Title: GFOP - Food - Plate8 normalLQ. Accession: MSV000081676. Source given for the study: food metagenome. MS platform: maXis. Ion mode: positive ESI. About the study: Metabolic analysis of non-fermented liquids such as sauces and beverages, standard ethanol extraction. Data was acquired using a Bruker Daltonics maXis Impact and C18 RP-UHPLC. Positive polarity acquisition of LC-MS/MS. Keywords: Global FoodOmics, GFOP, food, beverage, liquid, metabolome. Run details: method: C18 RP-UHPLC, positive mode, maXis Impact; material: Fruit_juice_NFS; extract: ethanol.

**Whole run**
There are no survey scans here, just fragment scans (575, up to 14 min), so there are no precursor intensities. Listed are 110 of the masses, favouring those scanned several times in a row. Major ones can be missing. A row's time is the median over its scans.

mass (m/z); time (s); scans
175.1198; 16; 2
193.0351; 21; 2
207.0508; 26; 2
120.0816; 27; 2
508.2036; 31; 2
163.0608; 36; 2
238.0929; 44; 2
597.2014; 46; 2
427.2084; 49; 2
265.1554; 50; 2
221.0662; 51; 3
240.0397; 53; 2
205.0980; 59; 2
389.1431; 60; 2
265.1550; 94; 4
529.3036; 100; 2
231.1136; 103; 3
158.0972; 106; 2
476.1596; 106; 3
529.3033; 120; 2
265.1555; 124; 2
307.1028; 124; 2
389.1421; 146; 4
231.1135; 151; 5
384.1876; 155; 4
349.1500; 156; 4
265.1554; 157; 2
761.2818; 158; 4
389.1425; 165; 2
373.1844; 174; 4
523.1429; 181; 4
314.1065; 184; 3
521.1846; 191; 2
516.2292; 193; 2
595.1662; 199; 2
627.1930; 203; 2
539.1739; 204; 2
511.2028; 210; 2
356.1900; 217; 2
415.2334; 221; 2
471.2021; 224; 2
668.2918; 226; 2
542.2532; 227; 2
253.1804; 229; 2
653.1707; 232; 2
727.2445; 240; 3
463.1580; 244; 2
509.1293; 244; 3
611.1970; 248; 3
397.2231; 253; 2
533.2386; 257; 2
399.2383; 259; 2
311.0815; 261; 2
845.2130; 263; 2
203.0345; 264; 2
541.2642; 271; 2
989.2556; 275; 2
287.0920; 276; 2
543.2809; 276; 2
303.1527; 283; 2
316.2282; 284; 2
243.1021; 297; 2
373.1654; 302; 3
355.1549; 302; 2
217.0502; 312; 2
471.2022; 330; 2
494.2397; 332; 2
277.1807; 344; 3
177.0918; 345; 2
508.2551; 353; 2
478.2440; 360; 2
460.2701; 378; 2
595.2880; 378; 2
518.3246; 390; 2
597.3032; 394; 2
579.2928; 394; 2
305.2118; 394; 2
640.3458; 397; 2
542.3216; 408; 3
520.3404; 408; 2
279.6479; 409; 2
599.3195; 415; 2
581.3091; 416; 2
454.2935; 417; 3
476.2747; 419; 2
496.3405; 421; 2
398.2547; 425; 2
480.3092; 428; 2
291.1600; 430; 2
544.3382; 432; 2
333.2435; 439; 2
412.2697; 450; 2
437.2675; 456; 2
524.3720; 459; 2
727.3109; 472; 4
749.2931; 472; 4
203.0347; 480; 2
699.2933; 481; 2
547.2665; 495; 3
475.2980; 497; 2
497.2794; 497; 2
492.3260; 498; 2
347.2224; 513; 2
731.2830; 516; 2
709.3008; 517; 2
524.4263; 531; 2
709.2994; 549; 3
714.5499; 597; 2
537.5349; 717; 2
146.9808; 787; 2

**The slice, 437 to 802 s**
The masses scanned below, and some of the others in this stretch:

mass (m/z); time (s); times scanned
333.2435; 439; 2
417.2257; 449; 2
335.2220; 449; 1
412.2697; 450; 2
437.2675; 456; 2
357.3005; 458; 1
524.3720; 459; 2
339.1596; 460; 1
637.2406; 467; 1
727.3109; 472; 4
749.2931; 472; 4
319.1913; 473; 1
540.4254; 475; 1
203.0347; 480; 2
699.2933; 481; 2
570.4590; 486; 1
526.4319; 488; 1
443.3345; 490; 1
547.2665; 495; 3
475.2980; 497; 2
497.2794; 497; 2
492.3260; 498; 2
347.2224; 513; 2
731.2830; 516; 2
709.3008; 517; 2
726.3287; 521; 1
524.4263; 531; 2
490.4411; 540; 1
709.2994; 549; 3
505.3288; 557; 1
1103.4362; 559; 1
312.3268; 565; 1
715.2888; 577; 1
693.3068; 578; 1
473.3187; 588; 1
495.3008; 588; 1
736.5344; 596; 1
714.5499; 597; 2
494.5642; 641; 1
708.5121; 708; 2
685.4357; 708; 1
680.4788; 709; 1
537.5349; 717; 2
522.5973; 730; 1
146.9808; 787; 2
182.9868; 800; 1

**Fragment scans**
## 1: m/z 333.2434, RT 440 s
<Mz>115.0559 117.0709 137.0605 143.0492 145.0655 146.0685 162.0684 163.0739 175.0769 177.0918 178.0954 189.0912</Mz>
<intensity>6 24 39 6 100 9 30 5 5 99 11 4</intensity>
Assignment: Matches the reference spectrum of 10-Gingerol. Formula C21H34O4, ion [M+H-H2O]+, structure CCCCCCCCCC(O)CC(=O)CCc1ccc(O)c(OC)c1. Branching and double-bond position are not determined by this spectrum.
Peak assignments: 117.0709 C9H9+ | 137.0605 C8H9O2+ | 145.0655 C10H9O+ | 162.0684 C10H10O2+• | 177.0918 C11H13O2+

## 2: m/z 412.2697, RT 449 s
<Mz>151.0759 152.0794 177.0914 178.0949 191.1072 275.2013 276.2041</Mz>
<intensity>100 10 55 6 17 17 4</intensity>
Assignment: Likely CCCCCC(CC(CCc1ccc(OC)c(OC)c1)OC(C)=O)OC(C)=O or a close isomer (C22H34O6, [M+NH4]+). Confidence 0.76.
Peak assignments: 151.0759 C9H11O2+ | 177.0914 C11H13O2+ | 191.1072 C12H15O2+ | 275.2013 C18H27O2+

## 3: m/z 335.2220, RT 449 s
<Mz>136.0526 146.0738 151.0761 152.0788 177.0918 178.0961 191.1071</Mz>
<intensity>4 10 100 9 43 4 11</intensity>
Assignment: The ion is C20H31O4+. Confidence 1.00.
Peak assignments: 151.0761 C9H11O2+ | 177.0918 C11H13O2+ | 191.1071 C12H15O2+

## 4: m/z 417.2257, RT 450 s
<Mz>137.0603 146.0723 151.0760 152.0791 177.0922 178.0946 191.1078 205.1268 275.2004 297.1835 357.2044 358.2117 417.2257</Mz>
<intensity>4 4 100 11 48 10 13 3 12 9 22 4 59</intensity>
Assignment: Appears at about the same time as scan 2, and the two masses fit one molecule, C22H34O6, as [M+NH4]+ there and [M+Na]+ here. Likely CCCCCC(CC(CCc1ccc(OC)c(OC)c1)OC(C)=O)OC(C)=O or a close isomer (C22H34O6, [M+Na]+). Confidence 0.72. Class: Fatty Acyls.
Peak assignments: 151.0760 C9H11O2+ | 177.0922 C11H13O2+ | 191.1078 C12H15O2+ | 297.1835 C18H26NaO2+ | 357.2044 C20H30NaO4+ | 417.2257 precursor

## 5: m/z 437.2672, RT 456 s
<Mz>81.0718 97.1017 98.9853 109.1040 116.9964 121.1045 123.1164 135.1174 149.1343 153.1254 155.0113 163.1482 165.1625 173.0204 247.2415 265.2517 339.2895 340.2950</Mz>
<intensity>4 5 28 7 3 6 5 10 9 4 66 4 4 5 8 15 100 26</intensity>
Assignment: C21H42O7P+; most likely C21H41O7P as [M+H]+. No structure assigned. Confidence 0.99. Class: Glycerophospholipids.
Peak assignments: 97.1017 C7H13+ | 98.9853 H4O4P+ | 123.1164 C9H15+ | 135.1174 C10H15+ | 155.0113 C3H8O5P+ | 339.2895 C21H39O3+

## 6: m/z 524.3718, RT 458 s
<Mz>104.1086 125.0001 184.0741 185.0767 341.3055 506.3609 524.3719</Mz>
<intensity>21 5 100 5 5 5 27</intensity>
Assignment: Lipid: LPC 18:0 (C26H54NO7P, [M+H]+).
Peak assignments: 125.0001 C2H6O4P+ | 184.0741 C5H15NO4P+ | 341.3055 C21H41O3+ | 506.3609 C26H53NO6P+ | 524.3719 precursor

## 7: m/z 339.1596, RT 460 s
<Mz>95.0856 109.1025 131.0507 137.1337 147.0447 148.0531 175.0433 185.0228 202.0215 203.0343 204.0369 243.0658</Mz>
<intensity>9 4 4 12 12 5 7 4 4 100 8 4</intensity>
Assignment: Likely 8-geranyloxypsoralen, CC(C)=CCCC(C)=CCOc1c2occc2cc2ccc(=O)oc12 or a close isomer (C21H22O4, [M+H]+). Confidence 0.71. Class: Coumarins and derivatives.
Peak assignments: 95.0856 C7H11+ | 137.1337 C10H17+ | 147.0447 C9H7O2+ | 203.0343 C11H7O4+ | 243.0658 C14H11O4+
Candidates for C21H22O4 [M+H]+, with the chance of each: 8-geranyloxypsoralen, CC(C)=CCCC(C)=CCOc1c2occc2cc2ccc(=O)oc12: 26% | CC1=C(COc2c3occc3cc3ccc(=O)oc23)CC(C)(C)CC1: 8% | something else: 66%

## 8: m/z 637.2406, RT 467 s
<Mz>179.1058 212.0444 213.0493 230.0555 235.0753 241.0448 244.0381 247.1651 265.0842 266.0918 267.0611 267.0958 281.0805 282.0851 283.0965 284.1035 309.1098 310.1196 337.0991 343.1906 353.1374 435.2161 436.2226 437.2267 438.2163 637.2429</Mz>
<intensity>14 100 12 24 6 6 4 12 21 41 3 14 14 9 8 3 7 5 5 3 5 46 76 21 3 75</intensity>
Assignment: Tentative composition C36H38NaO9+. Confidence 0.69.
Peak assignments: 179.1058 C9H16NaO2+ | 212.0444 C11H9NaO3+• | 230.0555 C11H11NaO4+• | 265.0842 C15H14NaO3+ | 266.0918 C15H15NaO3+• | 309.1098 C17H18NaO4+ | 353.1374 C19H22NaO5+ | 637.2429 precursor

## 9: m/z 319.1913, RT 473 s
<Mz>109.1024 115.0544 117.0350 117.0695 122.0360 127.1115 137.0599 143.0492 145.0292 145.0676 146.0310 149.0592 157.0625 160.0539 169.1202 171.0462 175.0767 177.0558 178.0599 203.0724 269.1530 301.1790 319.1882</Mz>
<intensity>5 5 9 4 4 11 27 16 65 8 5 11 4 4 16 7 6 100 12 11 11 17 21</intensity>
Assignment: C19H27O4+; most likely C19H26O4 as [M+H]+. No structure assigned. Confidence 0.99.
Peak assignments: 109.1024 C8H13+ | 115.0544 C9H7+ | 127.1115 C8H15O+ | 137.0599 C8H9O2+ | 143.0492 C10H7O+ | 145.0292 C9H5O2+ | 175.0767 C11H11O2+ | 177.0558 C10H9O3+ | 203.0724 C12H11O3+ | 319.1882 precursor
Candidates for C19H26O4 [M+H]+, with the chance of each: CCCCCCCC(O)=CC(=O)C=Cc1ccc(O)c(OC)c1: 44% | something else: 56%

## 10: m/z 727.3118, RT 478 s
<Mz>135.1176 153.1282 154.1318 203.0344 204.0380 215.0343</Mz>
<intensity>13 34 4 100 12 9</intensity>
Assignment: The ion is C42H47O11+. Confidence 0.93. Class: Coumarins and derivatives.
Peak assignments: 135.1176 C10H15+ | 153.1282 C10H17O+ | 203.0344 C11H7O4+ | 215.0343 C12H7O4+

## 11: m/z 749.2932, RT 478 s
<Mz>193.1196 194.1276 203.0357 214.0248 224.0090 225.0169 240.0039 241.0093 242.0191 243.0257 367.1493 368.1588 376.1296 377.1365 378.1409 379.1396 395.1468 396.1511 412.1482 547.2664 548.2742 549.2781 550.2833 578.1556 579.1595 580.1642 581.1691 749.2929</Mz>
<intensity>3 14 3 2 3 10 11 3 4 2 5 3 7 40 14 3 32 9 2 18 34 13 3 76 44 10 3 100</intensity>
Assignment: [M+Na]+ of C42H46O11; a weak lead is CC(=CCOc1c2c(cc3occc13)OC1(C=C2)OC(CCC(C)=CCOc2c3ccoc3cc3oc(=O)ccc23)C(C)(C)O1)CCC(O)C(C)(C)O or something close to it. Confidence 0.51. Class: Coumarins and derivatives.
Peak assignments: 225.0169 C11H6NaO4+ | 377.1365 C21H22NaO5+ | 578.1556 C32H27NaO9+• | 749.2929 precursor
Candidates for C42H46O11 [M+Na]+, with the chance of each: CC(=CCOc1c2c(cc3occc13)OC1(C=C2)OC(CCC(C)=CCOc2c3ccoc3cc3oc(=O)ccc23)C(C)(C)O1)CCC(O)C(C)(C)O: 37% | Paradisin A, CC(=CCOc1c2ccoc2cc2oc(=O)ccc12)CCC(OC(C)(C)C(O)CCC(C)=CCOc1c2ccoc2cc2oc(=O)ccc12)C(C)(C)O: 19% | CC(=CCOc1c2c(cc3ccoc13)OC1(C=C2)OC(CCC(C)=CCOc2c3ccoc3cc3oc(=O)ccc23)C(C)(C)O1)CCC(O)C(C)(C)O: 4% | something else: 40%

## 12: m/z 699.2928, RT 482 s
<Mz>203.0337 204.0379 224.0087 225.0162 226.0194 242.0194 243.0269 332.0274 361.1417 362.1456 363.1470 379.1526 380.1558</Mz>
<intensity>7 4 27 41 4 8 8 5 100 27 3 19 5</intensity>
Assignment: The ion is C42H44NaO8+. Confidence 0.98. Class: Prenol lipids.
Peak assignments: 203.0337 C11H7O4+ | 225.0162 C11H6NaO4+ | 243.0269 C11H8NaO5+ | 361.1417 C21H22NaO4+ | 379.1526 C21H24NaO5+

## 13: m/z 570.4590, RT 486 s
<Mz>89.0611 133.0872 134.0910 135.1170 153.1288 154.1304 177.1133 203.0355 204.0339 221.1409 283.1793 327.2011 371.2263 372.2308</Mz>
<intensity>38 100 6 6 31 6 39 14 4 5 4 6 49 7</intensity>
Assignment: C29H64NO9+; most likely C29H60O9 as [M+NH4]+. No structure assigned. Confidence 0.92.
Peak assignments: 89.0611 C4H9O2+ | 133.0872 C6H13O3+ | 135.1170 C10H15+ | 153.1288 C10H17O+ | 177.1133 C8H17O4+ | 327.2011 C14H31O8+
Candidates for C29H60O9 [M+NH4]+, with the chance of each: CCCCCCCCCCCC(C)OCCOCCOCCOCCOCCOCCOCCOCCO: 26% | CCCCCCCCCCCCCOCCOCCOCCOCCOCCOCCOCCOCCO: 14% | CCCCCCCCCCC(CC)OCCOCCOCCOCCOCCOCCOCCOCCO (in silico): 4% | CCCCCCC(CCCCCC)OCCOCCOCCOCCOCCOCCOCCOCCO (in silico): 3% | something else: 53%

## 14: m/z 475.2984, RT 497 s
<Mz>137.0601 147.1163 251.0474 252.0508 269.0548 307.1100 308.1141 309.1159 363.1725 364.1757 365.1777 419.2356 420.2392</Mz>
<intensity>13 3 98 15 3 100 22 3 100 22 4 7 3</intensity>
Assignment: C28H44O4P+; most likely C28H43O4P as [M+H]+. No structure assigned. Confidence 0.90.
Peak assignments: 251.0474 C12H12O4P+ | 307.1100 C16H20O4P+ | 363.1725 C20H28O4P+ | 419.2356 C24H36O4P+

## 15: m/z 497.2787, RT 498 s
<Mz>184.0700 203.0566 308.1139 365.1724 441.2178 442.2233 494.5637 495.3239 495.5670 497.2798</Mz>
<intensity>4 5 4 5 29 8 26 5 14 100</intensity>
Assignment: Appears at about the same time as scan 14, and the two masses fit one molecule, C28H43O4P, as [M+H]+ there and [M+Na]+ here. That would make the ion C28H43NaO4P+.

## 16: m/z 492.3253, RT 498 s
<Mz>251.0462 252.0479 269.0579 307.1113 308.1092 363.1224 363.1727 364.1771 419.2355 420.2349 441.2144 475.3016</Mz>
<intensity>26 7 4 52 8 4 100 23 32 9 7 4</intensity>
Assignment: Comes out with scan 14, and the two masses fit one molecule, C28H43O4P, as [M+H]+ there and [M+NH4]+ here. [M+NH4]+ of C28H43O4P; best candidate, uncertain: bis(2,4-ditert-butylphenyl) hydrogen phosphate, CC(C)(C)c1ccc(OP(=O)(O)Oc2ccc(C(C)(C)C)cc2C(C)(C)C)c(C(C)(C)C)c1. Confidence 0.64. Class: Organic phosphoric acids and derivatives.
Peak assignments: 307.1113 C16H20O4P+ | 363.1727 C20H28O4P+ | 419.2355 C24H36O4P+ | 475.3016 C28H44O4P+
Candidates for C28H43O4P [M+NH4]+, with the chance of each: bis(2,4-ditert-butylphenyl) hydrogen phosphate, CC(C)(C)c1ccc(OP(=O)(O)Oc2ccc(C(C)(C)C)cc2C(C)(C)C)c(C(C)(C)C)c1: 64% | bis(2,6-ditert-butylphenyl) hydrogen phosphate, CC(C)(C)c1cccc(C(C)(C)C)c1OP(=O)(O)Oc1c(C(C)(C)C)cccc1C(C)(C)C: 4% | bis(3,5-ditert-butylphenyl) hydrogen phosphate, CC(C)(C)c1cc(OP(=O)(O)Oc2cc(C(C)(C)C)cc(C(C)(C)C)c2)cc(C(C)(C)C)c1: 3% | something else: 29%

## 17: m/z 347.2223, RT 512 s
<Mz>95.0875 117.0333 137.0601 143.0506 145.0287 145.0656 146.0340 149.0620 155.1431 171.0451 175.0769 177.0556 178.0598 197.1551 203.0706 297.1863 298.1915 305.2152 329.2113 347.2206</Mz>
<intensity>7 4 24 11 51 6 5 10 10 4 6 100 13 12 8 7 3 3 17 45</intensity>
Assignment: Likely CCCCCCCCCC(=O)C=C(O)C=Cc1ccc(O)c(OC)c1 (C21H30O4, [M+H]+). Confidence 0.75.
Peak assignments: 117.0333 C8H5O+ | 137.0601 C8H9O2+ | 143.0506 C10H7O+ | 145.0287 C9H5O2+ | 145.0656 C10H9O+ | 155.1431 C10H19O+ (piece *C(=O)CCCCCCCCC) | 175.0769 C11H11O2+ | 177.0556 C10H9O3+ | 197.1551 C12H21O2+ (piece *C(O)=CC(=O)CCCCCCCCC) | 203.0706 C12H11O3+ | 297.1863 C20H25O2+ | 329.2113 C21H29O3+ | 347.2206 precursor
Candidates for C21H30O4 [M+H]+, with the chance of each: CCCCCCCCCC(=O)C=C(O)C=Cc1ccc(O)c(OC)c1: 75% | something else: 25%

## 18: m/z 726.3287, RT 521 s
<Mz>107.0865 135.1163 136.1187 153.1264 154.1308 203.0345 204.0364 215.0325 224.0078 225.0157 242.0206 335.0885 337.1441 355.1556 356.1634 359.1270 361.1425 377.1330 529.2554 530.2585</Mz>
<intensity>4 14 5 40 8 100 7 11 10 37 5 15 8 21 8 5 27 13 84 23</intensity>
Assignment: C42H48NO10+; most likely C42H44O10 as [M+NH4]+. No structure assigned. Confidence 0.76.
Peak assignments: 107.0865 C8H11+ | 203.0345 C11H7O4+ | 337.1441 C21H21O4+ | 355.1556 C21H23O5+ | 377.1330 C30H17+ | 529.2554 C40H33O+
Candidates for C42H44O10 [M+NH4]+, with the chance of each: CC(=CCOc1c2c(cc3occc13)OC1(C=C2)OC(CCC(C)=CCOc2c3ccoc3cc3oc(=O)ccc23)C(C)(C)O1)CCC1OC1(C)C: 29% | C=C(C)C(CCC(C)=CCOc1c2ccoc2cc2oc(=O)ccc12)OC(C)(C)C(O)CCC(C)=CCOc1c2ccoc2cc2oc(=O)ccc12: 22% | CC(=CCOC1=CC2(Oc3cc4occc4cc31)OC(CCC(C)=CCOc1c3ccoc3cc3oc(=O)ccc13)C(C)(C)O2)CCC1OC1(C)C: 16% | something else: 33%

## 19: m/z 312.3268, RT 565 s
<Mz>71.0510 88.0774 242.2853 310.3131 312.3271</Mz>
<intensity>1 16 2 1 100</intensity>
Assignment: The ion is C20H42NO+. A better scan would help confirm this.

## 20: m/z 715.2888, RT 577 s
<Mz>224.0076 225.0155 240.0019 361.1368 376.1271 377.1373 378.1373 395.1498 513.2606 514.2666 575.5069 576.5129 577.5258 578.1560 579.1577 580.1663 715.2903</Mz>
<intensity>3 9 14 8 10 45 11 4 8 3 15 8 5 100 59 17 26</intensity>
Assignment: Tentative composition C42H44NaO9+. This ion alone may not settle the call. Confidence 0.72.
Peak assignments: 225.0155 C11H6NaO4+ | 376.1271 C30H16+• | 377.1373 C21H22NaO5+ | 578.1560 C32H27NaO9+• | 715.2903 precursor

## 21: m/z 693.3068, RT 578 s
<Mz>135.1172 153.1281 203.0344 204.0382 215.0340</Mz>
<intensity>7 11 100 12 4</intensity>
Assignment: Tentative composition C42H45O9+. Confidence 0.73.
Peak assignments: 135.1172 C10H15+ | 153.1281 C10H17O+ | 203.0344 C11H7O4+ | 215.0340 C12H7O4+
Candidates for C42H44O9 [M+H]+, with the chance of each: CC(C)=CCCC(C)=CCOc1c2c(cc3occc13)OC1(C=C2)OC(CCC(C)=CCOc2c3ccoc3cc3oc(=O)ccc23)C(C)(C)O1: 27% | C=C(C)C(CCC(C)=CCOc1c2ccoc2cc2oc(=O)ccc12)OC(C)(C)CCCC(C)=CCOc1c2ccoc2cc2oc(=O)ccc12 (in silico): 6% | CC(C)=CC(CC(C)=CCOc1c2ccoc2cc2oc(=O)ccc12)OC(C)(C)CCCC(C)=CCOc1c2ccoc2cc2oc(=O)ccc12 (in silico): 3% | something else: 64%

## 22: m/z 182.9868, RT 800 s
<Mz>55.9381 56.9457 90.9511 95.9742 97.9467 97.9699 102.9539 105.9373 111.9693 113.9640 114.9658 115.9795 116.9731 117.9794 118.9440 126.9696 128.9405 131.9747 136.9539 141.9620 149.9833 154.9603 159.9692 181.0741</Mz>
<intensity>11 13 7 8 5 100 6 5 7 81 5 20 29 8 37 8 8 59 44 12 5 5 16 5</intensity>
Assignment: Likely inorganic or metal-containing ion. Confidence 0.80.

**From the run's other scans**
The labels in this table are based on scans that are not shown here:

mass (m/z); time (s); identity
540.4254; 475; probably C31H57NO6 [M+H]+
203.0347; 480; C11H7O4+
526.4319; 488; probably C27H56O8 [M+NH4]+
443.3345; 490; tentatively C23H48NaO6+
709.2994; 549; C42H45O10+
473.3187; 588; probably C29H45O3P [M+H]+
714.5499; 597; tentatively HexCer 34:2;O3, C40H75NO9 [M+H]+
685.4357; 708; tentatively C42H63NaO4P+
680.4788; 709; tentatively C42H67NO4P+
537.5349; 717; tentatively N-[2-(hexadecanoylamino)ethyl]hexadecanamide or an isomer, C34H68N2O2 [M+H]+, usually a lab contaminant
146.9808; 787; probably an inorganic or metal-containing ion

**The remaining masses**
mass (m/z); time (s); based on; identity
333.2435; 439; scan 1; putatively 10-Gingerol or an isomer, C21H34O4 [M+H-H2O]+
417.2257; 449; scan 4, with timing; probably [M+Na]+ of the molecule that gives 412.2697 (likely CCCCCC(CC(CCc1ccc(OC)c(OC)c1)OC(C)=O)OC(C)=O or an isomer)
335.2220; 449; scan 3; C20H31O4+
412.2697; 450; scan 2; likely CCCCCC(CC(CCc1ccc(OC)c(OC)c1)OC(C)=O)OC(C)=O or an isomer, C22H34O6 [M+NH4]+
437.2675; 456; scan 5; probably C21H41O7P [M+H]+
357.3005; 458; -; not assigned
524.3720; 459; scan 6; LPC 18:0, C26H54NO7P [M+H]+
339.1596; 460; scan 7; likely 8-geranyloxypsoralen or an isomer, C21H22O4 [M+H]+
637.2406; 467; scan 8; tentatively C36H38NaO9+
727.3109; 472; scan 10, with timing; probably [M+H]+ of the molecule that gives 749.2931 (C42H46O11)
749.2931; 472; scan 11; tentatively CC(=CCOc1c2c(cc3occc13)OC1(C=C2)OC(CCC(C)=CCOc2c3ccoc3cc3oc(=O)ccc23)C(C)(C)O1)CCC(O)C(C)(C)O or an isomer, C42H46O11 [M+Na]+
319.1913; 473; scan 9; probably C19H26O4 [M+H]+
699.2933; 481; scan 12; C42H44NaO8+
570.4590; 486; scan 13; probably C29H60O9 [M+NH4]+
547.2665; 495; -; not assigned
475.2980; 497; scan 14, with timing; probably [M+H]+ of the molecule that gives 492.3260 (C28H43O4P), usually a lab contaminant
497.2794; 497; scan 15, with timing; probably [M+Na]+ of the molecule that gives 492.3260 (C28H43O4P), usually a lab contaminant
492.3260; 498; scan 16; tentatively bis(2,4-ditert-butylphenyl) hydrogen phosphate, C28H43O4P [M+NH4]+, usually a lab contaminant
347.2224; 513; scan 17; likely CCCCCCCCCC(=O)C=C(O)C=Cc1ccc(O)c(OC)c1, C21H30O4 [M+H]+
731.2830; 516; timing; probably [M+Na]+ of the molecule that gives 726.3287 (C42H44O10)
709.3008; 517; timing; probably [M+H]+ of the molecule that gives 726.3287 (C42H44O10)
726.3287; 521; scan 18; probably C42H44O10 [M+NH4]+
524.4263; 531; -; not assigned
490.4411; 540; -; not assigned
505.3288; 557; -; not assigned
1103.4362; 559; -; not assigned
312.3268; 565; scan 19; probably C20H42NO+
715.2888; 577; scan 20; tentatively C42H44NaO9+
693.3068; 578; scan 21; tentatively C42H45O9+
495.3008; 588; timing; probably [M+Na]+ of the molecule that gives 473.3187 (C29H45O3P)
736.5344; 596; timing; probably [M+Na]+ of the molecule that gives 714.5499 (tentatively HexCer 34:2;O3)
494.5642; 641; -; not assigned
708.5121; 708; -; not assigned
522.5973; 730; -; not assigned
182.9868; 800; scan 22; probably an inorganic or metal-containing ion

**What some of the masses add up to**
- At 450 s, 2 masses probably come from one molecule, likely CCCCCC(CC(CCc1ccc(OC)c(OC)c1)OC(C)=O)OC(C)=O or an isomer (C22H34O6): 412.2697 [M+NH4]+ and 417.2257 [M+Na]+.
- At 472 s, 2 masses probably come from one molecule, tentatively CC(=CCOc1c2c(cc3occc13)OC1(C=C2)OC(CCC(C)=CCOc2c3ccoc3cc3oc(=O)ccc23)C(C)(C)O1)CCC(O)C(C)(C)O or an isomer (C42H46O11): 749.2931 [M+Na]+ and 727.3109 [M+H]+.
- At 498 s, 3 masses probably come from one molecule, tentatively bis(2,4-ditert-butylphenyl) hydrogen phosphate (C28H43O4P), usually a lab contaminant: 492.3260 [M+NH4]+, 475.2980 [M+H]+ and 497.2794 [M+Na]+.
- At 521 s, 3 masses probably come from one molecule, C42H44O10: 726.3287 [M+NH4]+, 709.3008 [M+H]+ and 731.2830 [M+Na]+.
- At 588 s, 2 masses probably come from one molecule, C29H45O3P: 473.3187 [M+H]+ and 495.3008 [M+Na]+.
- At 597 s, 2 masses probably come from one molecule, tentatively HexCer 34:2;O3 (C40H75NO9): 714.5499 [M+H]+ and 736.5344 [M+Na]+.